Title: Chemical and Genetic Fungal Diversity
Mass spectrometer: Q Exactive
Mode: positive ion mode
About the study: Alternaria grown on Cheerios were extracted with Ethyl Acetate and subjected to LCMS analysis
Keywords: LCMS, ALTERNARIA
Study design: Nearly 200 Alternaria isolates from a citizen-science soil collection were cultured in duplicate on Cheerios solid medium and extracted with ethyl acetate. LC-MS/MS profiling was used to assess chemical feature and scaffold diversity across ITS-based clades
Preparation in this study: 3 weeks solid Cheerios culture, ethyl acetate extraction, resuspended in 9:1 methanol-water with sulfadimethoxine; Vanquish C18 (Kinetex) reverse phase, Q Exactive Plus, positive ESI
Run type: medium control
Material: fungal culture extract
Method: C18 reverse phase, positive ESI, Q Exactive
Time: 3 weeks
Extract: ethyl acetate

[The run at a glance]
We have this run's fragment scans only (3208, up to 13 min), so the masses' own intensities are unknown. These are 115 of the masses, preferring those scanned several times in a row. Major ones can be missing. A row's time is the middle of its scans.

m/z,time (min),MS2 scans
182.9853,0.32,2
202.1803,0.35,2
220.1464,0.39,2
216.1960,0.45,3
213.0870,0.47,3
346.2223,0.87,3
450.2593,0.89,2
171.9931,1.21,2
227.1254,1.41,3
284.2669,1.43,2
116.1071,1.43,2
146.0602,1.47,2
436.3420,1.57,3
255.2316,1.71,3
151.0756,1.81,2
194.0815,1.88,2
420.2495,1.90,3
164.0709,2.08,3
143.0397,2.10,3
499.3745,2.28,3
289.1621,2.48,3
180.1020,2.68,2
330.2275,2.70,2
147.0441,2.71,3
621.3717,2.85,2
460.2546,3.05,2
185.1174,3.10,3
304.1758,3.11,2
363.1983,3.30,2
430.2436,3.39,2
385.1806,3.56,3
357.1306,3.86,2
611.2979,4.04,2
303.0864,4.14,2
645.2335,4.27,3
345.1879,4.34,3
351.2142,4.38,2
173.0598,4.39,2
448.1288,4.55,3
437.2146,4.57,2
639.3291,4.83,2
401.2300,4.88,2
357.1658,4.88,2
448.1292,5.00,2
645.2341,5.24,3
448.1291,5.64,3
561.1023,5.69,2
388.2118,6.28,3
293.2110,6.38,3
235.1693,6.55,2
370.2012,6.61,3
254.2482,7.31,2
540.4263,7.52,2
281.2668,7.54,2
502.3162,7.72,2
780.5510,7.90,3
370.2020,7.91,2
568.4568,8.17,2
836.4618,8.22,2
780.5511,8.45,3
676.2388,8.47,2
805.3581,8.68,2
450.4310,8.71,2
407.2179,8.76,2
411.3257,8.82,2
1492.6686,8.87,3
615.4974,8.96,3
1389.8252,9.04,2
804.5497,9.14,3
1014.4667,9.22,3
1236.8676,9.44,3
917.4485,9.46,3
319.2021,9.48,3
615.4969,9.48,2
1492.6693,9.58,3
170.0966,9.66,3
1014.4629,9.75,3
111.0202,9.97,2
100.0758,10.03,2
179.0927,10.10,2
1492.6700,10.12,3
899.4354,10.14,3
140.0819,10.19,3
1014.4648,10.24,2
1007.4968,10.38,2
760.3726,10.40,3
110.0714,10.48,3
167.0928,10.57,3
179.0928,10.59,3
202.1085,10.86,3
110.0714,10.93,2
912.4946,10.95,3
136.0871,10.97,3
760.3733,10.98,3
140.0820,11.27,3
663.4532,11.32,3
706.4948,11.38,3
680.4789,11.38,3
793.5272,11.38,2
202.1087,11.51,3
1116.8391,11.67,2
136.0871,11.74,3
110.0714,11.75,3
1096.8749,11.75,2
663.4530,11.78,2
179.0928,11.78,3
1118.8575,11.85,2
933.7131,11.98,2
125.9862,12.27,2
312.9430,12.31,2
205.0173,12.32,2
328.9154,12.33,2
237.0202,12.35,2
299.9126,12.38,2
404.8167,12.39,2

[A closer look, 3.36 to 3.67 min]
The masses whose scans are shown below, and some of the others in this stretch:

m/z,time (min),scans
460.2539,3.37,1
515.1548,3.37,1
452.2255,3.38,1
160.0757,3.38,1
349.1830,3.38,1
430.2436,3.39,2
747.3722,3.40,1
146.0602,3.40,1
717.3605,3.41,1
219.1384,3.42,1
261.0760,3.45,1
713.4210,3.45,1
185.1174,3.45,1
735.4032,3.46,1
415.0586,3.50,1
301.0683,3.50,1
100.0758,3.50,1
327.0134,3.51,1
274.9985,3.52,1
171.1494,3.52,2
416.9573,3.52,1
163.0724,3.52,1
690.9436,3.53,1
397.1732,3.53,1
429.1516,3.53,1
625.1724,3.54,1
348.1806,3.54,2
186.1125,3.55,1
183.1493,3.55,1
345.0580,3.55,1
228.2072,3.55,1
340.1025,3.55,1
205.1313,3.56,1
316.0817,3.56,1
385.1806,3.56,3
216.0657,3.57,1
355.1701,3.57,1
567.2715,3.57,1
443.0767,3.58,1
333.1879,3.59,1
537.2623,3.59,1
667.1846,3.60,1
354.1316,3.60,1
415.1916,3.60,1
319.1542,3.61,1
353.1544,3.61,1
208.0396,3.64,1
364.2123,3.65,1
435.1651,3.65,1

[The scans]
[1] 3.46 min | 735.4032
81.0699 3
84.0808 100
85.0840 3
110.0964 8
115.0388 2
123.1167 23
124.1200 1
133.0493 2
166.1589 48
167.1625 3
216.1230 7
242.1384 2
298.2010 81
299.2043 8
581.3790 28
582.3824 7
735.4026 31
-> Fragments with one fitting formula: 166.1589 C11H20N+, 123.1167 C9H15+, 110.0964 C7H12N+, 84.0808 C5H10N+. Often a marker: 84.0808 (lysine or pipecolate immonium); isomers are possible.

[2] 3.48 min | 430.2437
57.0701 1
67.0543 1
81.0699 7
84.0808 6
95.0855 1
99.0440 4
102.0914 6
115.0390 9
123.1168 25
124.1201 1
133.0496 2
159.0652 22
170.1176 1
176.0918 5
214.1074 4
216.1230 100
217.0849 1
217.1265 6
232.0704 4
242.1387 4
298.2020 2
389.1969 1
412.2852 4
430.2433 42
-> Likely COC(=O)CCC(=O)OCCN1C(C)(C)CC(OC(=O)CCC(=O)OC)CC1(C)C (C21H35NO8, [M+H]+). (p = 0.78). Likely class: Carboxylic acids and derivatives.
Structure candidates for C21H35NO8 [M+H]+, most likely first: 0.78 COC(=O)CCC(=O)OCCN1C(C)(C)CC(OC(=O)CCC(=O)OC)CC1(C)C; 0.22 not listed
Peaks: 81.0699 = C6H9+; 84.0808 = C5H10N+ tetrahydropyridinium (piperidine type); 102.0914 = C5H12NO+; 115.0390 = C5H7O3+; 123.1168 = C9H15+; 159.0652 = C7H11O4+; 176.0918 = C7H14NO4+; 214.1074 = C10H16NO4+; 216.1230 = C10H18NO4+; 242.1387 = C12H20NO4+; 430.2433 = precursor

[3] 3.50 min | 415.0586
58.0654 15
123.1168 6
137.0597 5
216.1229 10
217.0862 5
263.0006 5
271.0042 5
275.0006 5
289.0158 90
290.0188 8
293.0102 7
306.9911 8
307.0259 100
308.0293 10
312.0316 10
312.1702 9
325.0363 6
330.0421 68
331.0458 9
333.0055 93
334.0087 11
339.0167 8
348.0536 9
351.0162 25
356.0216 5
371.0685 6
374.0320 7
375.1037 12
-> Fragments with one fitting formula: 123.1168 C9H15+, 58.0654 C3H8N+.

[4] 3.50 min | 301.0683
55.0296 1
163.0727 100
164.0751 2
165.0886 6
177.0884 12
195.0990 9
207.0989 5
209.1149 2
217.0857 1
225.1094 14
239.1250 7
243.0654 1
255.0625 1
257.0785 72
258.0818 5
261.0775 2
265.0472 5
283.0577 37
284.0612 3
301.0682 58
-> Ion C14H14NaO6+, likely [M+Na]+ of C14H14O6; structure open.

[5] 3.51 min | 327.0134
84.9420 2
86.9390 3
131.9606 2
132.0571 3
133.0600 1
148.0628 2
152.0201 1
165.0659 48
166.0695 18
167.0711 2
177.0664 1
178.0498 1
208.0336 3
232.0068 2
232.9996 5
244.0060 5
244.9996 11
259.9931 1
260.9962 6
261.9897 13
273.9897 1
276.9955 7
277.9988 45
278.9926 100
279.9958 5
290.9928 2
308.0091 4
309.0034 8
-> Likely metal adduct ion. (p = 0.52)

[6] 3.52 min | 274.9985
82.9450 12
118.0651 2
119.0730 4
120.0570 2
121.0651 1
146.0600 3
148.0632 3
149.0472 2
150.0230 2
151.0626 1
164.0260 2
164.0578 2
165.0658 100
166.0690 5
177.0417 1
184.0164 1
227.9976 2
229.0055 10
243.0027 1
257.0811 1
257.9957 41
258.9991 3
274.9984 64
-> Likely calcium adduct ion: CaC7H10N3O4Cl+. (p = 0.55)

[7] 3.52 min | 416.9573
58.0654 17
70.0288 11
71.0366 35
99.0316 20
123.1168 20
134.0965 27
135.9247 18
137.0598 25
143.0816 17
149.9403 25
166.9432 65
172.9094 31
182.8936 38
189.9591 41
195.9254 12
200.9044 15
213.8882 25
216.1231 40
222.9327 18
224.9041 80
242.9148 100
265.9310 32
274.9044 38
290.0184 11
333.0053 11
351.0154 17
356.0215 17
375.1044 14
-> Likely inorganic or metal-containing ion. (p = 0.80)

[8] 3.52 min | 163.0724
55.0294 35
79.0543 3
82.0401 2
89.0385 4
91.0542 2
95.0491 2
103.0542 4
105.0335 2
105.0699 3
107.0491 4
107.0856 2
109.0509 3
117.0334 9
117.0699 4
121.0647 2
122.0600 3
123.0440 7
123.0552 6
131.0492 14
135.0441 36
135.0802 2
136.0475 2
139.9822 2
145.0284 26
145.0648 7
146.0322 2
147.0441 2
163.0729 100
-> Fragments with one fitting formula: 123.0552 C6H7N2O+, 122.0600 C7H8NO+, 109.0509 C4H5N4+, 107.0491 C7H7O+, 95.0491 C6H7O+, 91.0542 C7H7+, 89.0385 C7H5+, 82.0401 C3H4N3+, 79.0543 C6H7+, 55.0294 C2H3N2+.

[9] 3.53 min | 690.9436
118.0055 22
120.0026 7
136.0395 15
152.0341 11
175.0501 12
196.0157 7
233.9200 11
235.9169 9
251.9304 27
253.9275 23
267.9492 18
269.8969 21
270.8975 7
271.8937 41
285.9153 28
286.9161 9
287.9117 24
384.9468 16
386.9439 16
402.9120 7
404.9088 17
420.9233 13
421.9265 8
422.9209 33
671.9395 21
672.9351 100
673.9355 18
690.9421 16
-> Likely inorganic or metal-containing ion. (p = 0.80)

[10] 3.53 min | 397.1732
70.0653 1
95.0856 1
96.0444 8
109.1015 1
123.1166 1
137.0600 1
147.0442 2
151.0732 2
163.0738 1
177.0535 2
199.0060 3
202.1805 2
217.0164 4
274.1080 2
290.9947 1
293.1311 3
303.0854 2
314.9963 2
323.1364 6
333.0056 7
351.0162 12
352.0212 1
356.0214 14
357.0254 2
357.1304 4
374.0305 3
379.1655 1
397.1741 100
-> Fragments with one fitting formula: 137.0600 C8H9O2+, 123.1166 C9H15+, 109.1015 C8H13+, 96.0444 C5H6NO+, 95.0856 C7H11+, 70.0653 C4H8N+.

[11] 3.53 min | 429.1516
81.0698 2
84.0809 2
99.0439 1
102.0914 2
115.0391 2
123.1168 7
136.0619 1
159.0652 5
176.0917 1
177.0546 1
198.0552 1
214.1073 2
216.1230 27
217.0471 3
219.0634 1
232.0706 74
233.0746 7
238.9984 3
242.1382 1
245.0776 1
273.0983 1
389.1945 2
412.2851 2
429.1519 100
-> Tentatively COc1cc(C(O)C(CO)Oc2c(OC)cc(C=CCO)cc2OC)ccc1O (C21H26O8, [M+Na]+). (p = 0.55).
Structure candidates for C21H26O8 [M+Na]+, most likely first: 0.55 COc1cc(C(O)C(CO)Oc2c(OC)cc(C=CCO)cc2OC)ccc1O; 0.04 COc1ccc(C(O)C(CO)Oc2c(OC)cc(C=CCO)cc2OC)cc1O; 0.41 not listed
Peaks: 123.1168 = C9H15+; 159.0652 = C7H11O4+; 217.0471 = C10H10NaO4+; 232.0706 = C11H13NaO4+•; 429.1519 = precursor

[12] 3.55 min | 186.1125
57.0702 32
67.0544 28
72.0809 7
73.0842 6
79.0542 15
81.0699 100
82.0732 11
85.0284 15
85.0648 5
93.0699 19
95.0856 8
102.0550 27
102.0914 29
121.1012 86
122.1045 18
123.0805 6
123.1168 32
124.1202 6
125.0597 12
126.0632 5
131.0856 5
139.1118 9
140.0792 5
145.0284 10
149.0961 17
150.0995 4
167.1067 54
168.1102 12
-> Ion C9H16NO3+, likely [M+H]+ of C9H15NO3; structure open. This scan alone may not settle the call. (p = 0.77).
Structure candidates for C9H15NO3 [M+H]+, most likely first: 0.06 CC(=O)CC(=O)NC(=O)CC(C)C (in silico); 0.05 2-methyl-N-(3-oxobutanoyl)butanamide, CCC(C)C(=O)NC(=O)CC(C)=O; 0.04 N-(3-oxobutanoyl)pentanamide, CCCCC(=O)NC(=O)CC(C)=O; 0.85 not listed
Peaks: 57.0702 = C4H9+; 67.0544 = C5H7+; 72.0809 = C4H10N+; 79.0542 = C6H7+; 81.0699 = C6H9+; 85.0284 = C4H5O2+; 85.0648 = C5H9O+; 93.0699 = C7H9+; 95.0856 = C7H11+; 102.0550 = C4H8NO2+; 102.0914 = C5H12NO+; 123.0805 = C8H11O+; 125.0597 = C7H9O2+

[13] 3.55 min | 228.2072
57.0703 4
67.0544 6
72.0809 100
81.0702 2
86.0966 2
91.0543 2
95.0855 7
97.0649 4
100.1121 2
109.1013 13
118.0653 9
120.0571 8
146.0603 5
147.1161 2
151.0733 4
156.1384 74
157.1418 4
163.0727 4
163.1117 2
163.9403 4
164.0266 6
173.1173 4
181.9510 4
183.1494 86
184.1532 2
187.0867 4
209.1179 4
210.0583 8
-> Composition C12H26N3O+; not identified further. This scan alone may not settle the call. (p = 0.94).
Peaks: 57.0703 = C4H9+; 67.0544 = C5H7+; 72.0809 = C4H10N+; 95.0855 = C7H11+; 97.0649 = C6H9O+; 109.1013 = C8H13+; 118.0653 = C8H8N+; 156.1384 = C9H18NO+; 183.1494 = C10H19N2O+

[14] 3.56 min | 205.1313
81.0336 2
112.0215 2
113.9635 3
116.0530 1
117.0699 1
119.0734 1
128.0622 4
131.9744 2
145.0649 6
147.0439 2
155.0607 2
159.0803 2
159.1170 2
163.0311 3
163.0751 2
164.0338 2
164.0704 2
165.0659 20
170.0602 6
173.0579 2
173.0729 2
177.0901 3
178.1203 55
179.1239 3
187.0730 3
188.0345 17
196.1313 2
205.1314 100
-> Tentative composition C10H18N2NaO+. This scan alone may not settle the call. (p = 0.81).
Peaks: 178.1203 = C9H17NNaO+; 205.1314 = precursor

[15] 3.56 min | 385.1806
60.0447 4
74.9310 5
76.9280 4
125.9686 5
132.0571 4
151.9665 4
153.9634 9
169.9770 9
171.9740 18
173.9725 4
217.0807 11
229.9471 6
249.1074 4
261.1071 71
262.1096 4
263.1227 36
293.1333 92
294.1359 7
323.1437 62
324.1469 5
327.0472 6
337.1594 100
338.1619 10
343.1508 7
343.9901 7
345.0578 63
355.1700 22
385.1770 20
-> Tentatively COCN(CO)c1nc(N(CO)COC)nc(N(COC)COC)n1 (C13H26N6O6, [M+Na]+). (p = 0.51).
Structure candidates for C13H26N6O6 [M+Na]+, most likely first: 0.51 COCN(CO)c1nc(N(CO)COC)nc(N(COC)COC)n1; 0.10 COCN(COC)c1nc(N(CO)CO)nc(N(COC)COC)n1; 0.39 not listed
Peaks: 60.0447 = C2H6NO+; 217.0807 = C6H11N5O4+•; 261.1071 = C8H15N5O5+•; 263.1227 = C9H16N6NaO2+; 293.1333 = C10H18N6NaO3+; 323.1437 = C11H20N6NaO4+; 337.1594 = C12H22N6NaO4+; 355.1700 = C12H24N6NaO5+; 385.1770 = precursor

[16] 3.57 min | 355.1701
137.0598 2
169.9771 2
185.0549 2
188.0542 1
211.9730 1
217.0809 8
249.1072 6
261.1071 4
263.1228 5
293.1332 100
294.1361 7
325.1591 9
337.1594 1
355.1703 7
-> Tentative composition C12H24N6NaO5+. (p = 0.67).
Structure candidates for C12H24N6O5 [M+Na]+, most likely first: 0.20 COCN(COC)c1nc(NCO)nc(N(COC)COC)n1; 0.15 COCNc1nc(N(CO)COC)nc(N(COC)COC)n1; 0.65 not listed
Peaks: 249.1072 = C8H14N6NaO2+; 263.1228 = C9H16N6NaO2+; 293.1332 = C10H18N6NaO3+; 325.1591 = C11H22N6NaO4+; 355.1703 = precursor

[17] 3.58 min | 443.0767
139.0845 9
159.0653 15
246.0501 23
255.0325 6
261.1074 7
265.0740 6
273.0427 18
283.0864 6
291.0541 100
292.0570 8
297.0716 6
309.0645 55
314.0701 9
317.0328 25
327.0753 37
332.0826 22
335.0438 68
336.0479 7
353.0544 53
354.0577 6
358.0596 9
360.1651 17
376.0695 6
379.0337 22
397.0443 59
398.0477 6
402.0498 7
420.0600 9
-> Fragments with one fitting formula: 159.0653 C7H11O4+.

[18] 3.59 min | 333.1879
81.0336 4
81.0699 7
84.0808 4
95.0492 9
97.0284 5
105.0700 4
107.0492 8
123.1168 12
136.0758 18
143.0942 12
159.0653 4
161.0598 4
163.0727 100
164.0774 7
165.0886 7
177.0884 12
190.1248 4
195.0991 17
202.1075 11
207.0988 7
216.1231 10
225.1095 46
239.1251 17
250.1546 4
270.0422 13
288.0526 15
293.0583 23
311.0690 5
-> Ion C12H25N6O5+, likely [M+H]+ of C12H24N6O5; structure open. (p = 0.88).
Structure candidates for C12H24N6O5 [M+H]+, most likely first: 0.47 COCN(COC)c1nc(NCO)nc(N(COC)COC)n1; 0.30 COCNc1nc(N(CO)COC)nc(N(COC)COC)n1; 0.23 not listed
Peaks: 81.0336 = C5H5O+; 81.0699 = C6H9+; 95.0492 = C6H7O+; 97.0284 = C5H5O2+; 105.0700 = C8H9+; 107.0492 = C7H7O+; 136.0758 = C8H10NO+; 163.0727 = C6H7N6+; 165.0886 = C6H9N6+; 177.0884 = C7H9N6+; 202.1075 = C9H16NO4+; 239.1251 = C9H15N6O2+

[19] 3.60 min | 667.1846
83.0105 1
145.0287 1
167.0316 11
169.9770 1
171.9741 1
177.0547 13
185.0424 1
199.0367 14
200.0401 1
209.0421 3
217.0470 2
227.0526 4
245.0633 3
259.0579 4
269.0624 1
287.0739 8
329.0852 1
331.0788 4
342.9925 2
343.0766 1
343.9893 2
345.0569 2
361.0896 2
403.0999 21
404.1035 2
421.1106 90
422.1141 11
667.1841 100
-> [M+Na]+ of C28H36O17; a weak lead is COc1cc(C=CC(=O)OC2C(O)C(CO)OC2(COC(C)=O)OC2OC(COC(C)=O)C(O)C(O)C2OC(C)=O)ccc1O or something close to it. (p = 0.52). Likely class: Carboxylic acids and derivatives.
Peaks: 167.0316 = C6H8NaO4+; 177.0547 = C10H9O3+; 199.0367 = C10H8NaO3+; 227.0526 = C8H12NaO6+; 259.0579 = C12H12NaO5+; 287.0739 = C10H16NaO8+; 331.0788 = C15H16NaO7+; 403.0999 = C18H20NaO9+; 421.1106 = C18H22NaO10+; 667.1841 = precursor

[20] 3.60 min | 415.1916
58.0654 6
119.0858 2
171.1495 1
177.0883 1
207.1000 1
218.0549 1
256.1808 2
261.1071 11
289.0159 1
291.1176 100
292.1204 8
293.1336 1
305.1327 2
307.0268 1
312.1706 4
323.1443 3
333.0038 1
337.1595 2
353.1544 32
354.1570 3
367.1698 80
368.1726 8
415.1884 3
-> Ion C14H28N6NaO7+, likely [M+Na]+ of C14H28N6O7; structure open. Another ion of the same compound would help confirm this. (p = 0.75).
Peaks: 58.0654 = C3H8N+; 261.1071 = C8H15N5O5+•; 291.1176 = C9H17N5O6+•; 353.1544 = C12H22N6NaO5+; 367.1698 = C13H24N6NaO5+; 415.1884 = precursor

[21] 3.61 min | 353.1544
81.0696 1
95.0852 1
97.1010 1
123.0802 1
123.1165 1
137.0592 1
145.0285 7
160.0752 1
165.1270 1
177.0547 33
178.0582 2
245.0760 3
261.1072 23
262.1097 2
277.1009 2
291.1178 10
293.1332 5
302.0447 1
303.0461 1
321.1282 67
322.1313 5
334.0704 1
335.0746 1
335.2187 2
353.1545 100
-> Tentative composition C12H22N6NaO5+. Another ion of the same compound would help confirm this. (p = 0.75).
Peaks: 261.1072 = C9H14N6NaO2+; 291.1178 = C10H16N6NaO3+; 293.1332 = C10H18N6NaO3+; 321.1282 = C11H18N6NaO4+; 353.1545 = precursor

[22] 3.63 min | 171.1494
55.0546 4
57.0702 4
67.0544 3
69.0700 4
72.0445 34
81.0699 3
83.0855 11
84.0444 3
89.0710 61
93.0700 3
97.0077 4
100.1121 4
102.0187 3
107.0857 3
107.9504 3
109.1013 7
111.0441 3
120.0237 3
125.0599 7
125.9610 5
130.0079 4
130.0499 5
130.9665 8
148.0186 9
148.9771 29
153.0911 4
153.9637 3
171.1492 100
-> Tentatively 3-Cyclohexyl-1,1-dimethylurea, CN(C)C(=O)NC1CCCCC1 (C9H18N2O, [M+H]+). (p = 0.52).
Structure candidates for C9H18N2O [M+H]+, most likely first: 0.52 3-Cyclohexyl-1,1-dimethylurea, CN(C)C(=O)NC1CCCCC1; 0.48 not listed
Peaks: 55.0546 = C4H7+; 57.0702 = C4H9+; 67.0544 = C5H7+; 69.0700 = C5H9+; 72.0445 = C3H6NO+; 81.0699 = C6H9+; 83.0855 = C6H11+; 84.0444 = C4H6NO+; 89.0710 = C3H9N2O+; 93.0700 = C7H9+; 100.1121 = C6H14N+; 107.0857 = C8H11+; 109.1013 = C8H13+; 171.1492 = precursor

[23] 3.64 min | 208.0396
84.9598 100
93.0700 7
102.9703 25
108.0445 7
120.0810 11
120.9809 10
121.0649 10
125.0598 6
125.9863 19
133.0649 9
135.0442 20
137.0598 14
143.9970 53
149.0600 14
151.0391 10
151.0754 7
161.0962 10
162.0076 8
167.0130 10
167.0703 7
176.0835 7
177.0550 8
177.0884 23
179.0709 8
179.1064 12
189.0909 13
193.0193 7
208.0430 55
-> No annotation.

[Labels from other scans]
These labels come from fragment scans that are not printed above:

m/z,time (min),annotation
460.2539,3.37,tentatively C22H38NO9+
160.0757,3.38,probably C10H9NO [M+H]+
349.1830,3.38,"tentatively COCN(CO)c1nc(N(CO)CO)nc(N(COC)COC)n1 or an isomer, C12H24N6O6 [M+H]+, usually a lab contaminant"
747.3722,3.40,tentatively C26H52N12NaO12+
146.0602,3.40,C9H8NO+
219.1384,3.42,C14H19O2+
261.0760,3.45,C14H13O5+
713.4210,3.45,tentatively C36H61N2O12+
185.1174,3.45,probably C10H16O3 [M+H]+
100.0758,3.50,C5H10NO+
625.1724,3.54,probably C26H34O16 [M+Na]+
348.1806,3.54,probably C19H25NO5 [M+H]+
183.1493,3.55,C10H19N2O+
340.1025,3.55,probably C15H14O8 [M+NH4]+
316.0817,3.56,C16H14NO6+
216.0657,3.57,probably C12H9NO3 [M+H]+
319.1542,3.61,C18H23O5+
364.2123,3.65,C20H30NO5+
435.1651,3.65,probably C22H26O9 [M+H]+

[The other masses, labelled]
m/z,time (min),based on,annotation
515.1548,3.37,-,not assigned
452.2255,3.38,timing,"probably [M+Na]+ of the molecule that gives 430.2436 (C21H35NO8), usually a lab contaminant"
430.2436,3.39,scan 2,"likely COC(=O)CCC(=O)OCCN1C(C)(C)CC(OC(=O)CCC(=O)OC)CC1(C)C, C21H35NO8 [M+H]+, usually a lab contaminant"
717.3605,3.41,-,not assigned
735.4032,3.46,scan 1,not assigned
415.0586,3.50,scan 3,not assigned
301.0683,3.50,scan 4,probably C14H14O6 [M+Na]+
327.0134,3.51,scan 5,probably a metal adduct ion
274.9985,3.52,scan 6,probably a calcium adduct ion
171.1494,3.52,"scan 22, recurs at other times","tentatively 3-Cyclohexyl-1,1-dimethylurea, C9H18N2O [M+H]+ (perhaps background, or a peak's tail)"
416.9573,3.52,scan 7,probably an inorganic or metal-containing ion
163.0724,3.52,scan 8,not assigned
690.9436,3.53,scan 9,probably an inorganic or metal-containing ion
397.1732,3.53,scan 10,not assigned
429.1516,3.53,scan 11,"tentatively COc1cc(C(O)C(CO)Oc2c(OC)cc(C=CCO)cc2OC)ccc1O, C21H26O8 [M+Na]+"
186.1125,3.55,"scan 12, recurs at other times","probably C9H15NO3 [M+H]+ (perhaps background, or a peak's tail)"
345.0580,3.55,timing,probably [M+Na]+ of the molecule that gives 340.1025 (C15H14O8)
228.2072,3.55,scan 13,probably C12H26N3O+
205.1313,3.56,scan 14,tentatively C10H18N2NaO+
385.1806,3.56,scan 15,"tentatively COCN(CO)c1nc(N(CO)COC)nc(N(COC)COC)n1, C13H26N6O6 [M+Na]+, usually a lab contaminant"
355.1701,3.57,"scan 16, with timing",probably [M+Na]+ of the molecule that gives 333.1879 (C12H24N6O5)
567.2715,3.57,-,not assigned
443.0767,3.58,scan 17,not assigned
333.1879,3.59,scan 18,probably C12H24N6O5 [M+H]+
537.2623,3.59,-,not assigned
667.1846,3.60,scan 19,"tentatively COc1cc(C=CC(=O)OC2C(O)C(CO)OC2(COC(C)=O)OC2OC(COC(C)=O)C(O)C(O)C2OC(C)=O)ccc1O or an isomer, C28H36O17 [M+Na]+"
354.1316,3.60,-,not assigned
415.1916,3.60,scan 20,probably C14H28N6O7 [M+Na]+
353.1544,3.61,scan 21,tentatively C12H22N6NaO5+
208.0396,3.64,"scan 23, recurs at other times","not assigned (perhaps background, or a peak's tail)"

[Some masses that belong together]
- At 3.39 min, 2 masses probably come from one molecule, likely COC(=O)CCC(=O)OCCN1C(C)(C)CC(OC(=O)CCC(=O)OC)CC1(C)C (C21H35NO8), usually a lab contaminant: 430.2436 [M+H]+ and 452.2255 [M+Na]+.
- At 3.55 min, 2 masses probably come from one molecule, C15H14O8: 340.1025 [M+NH4]+ and 345.0580 [M+Na]+.
- At 3.59 min, 2 masses probably come from one molecule, C12H24N6O5: 333.1879 [M+H]+ and 355.1701 [M+Na]+.